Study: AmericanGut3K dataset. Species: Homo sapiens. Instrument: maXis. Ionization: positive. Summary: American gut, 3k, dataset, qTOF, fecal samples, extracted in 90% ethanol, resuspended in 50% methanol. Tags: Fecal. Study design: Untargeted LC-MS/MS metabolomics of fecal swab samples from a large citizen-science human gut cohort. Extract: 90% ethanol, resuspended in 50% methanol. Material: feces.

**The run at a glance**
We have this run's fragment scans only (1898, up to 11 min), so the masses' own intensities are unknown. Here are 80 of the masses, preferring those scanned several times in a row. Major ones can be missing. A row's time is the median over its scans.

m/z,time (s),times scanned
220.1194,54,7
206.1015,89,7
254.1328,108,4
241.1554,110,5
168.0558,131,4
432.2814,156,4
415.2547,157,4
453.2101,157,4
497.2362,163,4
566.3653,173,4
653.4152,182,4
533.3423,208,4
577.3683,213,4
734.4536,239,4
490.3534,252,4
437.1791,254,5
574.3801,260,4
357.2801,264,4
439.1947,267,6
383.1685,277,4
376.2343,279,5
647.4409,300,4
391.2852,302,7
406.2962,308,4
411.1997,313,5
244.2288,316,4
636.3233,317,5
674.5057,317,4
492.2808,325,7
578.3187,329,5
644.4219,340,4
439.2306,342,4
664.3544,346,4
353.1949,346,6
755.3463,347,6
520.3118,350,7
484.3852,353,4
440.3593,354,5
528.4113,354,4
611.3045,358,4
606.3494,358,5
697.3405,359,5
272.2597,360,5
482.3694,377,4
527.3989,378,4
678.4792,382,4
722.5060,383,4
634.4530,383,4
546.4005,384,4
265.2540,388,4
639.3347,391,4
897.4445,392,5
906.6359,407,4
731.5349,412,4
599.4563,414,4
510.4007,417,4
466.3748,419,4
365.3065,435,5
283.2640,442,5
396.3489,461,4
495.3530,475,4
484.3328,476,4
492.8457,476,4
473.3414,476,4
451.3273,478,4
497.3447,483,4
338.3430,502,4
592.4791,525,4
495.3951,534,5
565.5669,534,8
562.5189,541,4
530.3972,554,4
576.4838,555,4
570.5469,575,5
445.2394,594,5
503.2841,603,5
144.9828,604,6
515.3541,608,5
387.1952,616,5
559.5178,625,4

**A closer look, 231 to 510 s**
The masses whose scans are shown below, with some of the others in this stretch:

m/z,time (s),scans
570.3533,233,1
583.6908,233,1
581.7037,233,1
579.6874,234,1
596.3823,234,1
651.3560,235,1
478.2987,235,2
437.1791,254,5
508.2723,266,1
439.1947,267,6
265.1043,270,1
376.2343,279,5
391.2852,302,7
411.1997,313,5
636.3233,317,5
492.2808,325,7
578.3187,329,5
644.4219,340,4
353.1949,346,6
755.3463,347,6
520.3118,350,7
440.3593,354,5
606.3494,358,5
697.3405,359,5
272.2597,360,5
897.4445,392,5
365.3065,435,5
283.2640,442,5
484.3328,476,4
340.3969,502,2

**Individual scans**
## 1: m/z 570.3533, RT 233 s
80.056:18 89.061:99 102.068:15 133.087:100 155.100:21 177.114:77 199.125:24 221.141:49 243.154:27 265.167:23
No formula scored well. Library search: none.

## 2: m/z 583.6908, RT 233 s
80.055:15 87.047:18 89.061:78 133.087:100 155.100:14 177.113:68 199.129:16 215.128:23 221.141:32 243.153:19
Fragments with one fitting formula: 89.061 C4H9O2+. No formula scored well. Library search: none.

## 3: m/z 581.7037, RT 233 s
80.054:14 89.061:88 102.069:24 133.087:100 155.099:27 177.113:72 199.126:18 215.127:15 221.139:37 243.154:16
Fragments with one fitting formula: 89.061 C4H9O2+. No formula scored well. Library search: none.

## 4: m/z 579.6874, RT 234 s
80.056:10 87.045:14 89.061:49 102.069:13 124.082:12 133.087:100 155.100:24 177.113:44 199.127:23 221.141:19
Fragments with one fitting formula: 87.045 C4H7O2+. No formula scored well. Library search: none.

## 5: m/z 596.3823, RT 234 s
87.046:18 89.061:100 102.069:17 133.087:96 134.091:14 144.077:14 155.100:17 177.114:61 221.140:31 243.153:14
Ion formula probably C32H54NO9+. Another ion of the same compound would help confirm this.

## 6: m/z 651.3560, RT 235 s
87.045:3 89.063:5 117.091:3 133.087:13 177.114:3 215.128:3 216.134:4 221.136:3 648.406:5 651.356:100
Ion formula probably C29H56NaO14+. Another ion of the same compound would help confirm this.

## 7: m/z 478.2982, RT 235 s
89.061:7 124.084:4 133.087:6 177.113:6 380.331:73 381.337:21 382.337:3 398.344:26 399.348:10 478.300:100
Ion formula probably C27H44NO4S+. (p = 0.63). Class: Steroids and steroid derivatives.
Peak assignments: m/z 380.331 C27H42N+ (loss of H2O4S); m/z 381.337 C27H43N+•; m/z 478.300 precursor

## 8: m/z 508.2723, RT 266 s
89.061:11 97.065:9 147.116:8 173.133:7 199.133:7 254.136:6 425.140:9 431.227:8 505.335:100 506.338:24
Ion formula probably C27H42NO6S+. A better scan would help confirm this. Much of the strong signal is not assigned to this ion.

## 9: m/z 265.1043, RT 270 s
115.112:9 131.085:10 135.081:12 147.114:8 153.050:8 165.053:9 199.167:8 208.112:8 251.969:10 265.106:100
Ion formula probably C12H18NaO5+.

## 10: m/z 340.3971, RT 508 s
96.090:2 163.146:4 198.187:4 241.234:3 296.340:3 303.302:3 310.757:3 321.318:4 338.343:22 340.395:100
No formula scored well. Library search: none.

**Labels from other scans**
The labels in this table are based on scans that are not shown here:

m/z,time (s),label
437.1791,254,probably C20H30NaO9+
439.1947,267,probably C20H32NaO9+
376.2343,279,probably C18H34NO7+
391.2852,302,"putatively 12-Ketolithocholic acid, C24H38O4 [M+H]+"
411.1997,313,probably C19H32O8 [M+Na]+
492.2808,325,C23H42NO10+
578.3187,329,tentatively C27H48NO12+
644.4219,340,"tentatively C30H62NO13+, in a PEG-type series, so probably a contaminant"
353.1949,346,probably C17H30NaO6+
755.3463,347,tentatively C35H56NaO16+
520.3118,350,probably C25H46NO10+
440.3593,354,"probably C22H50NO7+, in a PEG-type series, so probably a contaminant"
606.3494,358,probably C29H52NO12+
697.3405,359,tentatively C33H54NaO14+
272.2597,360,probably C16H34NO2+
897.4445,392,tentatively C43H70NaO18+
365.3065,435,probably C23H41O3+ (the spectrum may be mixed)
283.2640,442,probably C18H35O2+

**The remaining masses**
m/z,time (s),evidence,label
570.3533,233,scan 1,unknown
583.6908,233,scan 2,unknown
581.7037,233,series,"probably a PEG-type polymer or detergent, in a series 44.026 Da apart in neutral mass"
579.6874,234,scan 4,unknown
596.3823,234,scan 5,"tentatively C32H54NO9+, in a PEG-type series, so probably a contaminant"
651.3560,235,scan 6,tentatively C29H56NaO14+
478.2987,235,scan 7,tentatively C27H44NO4S+
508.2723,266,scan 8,tentatively C27H42NO6S+ (the spectrum may be mixed)
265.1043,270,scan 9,tentatively C12H18NaO5+
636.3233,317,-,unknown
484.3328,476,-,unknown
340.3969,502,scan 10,unknown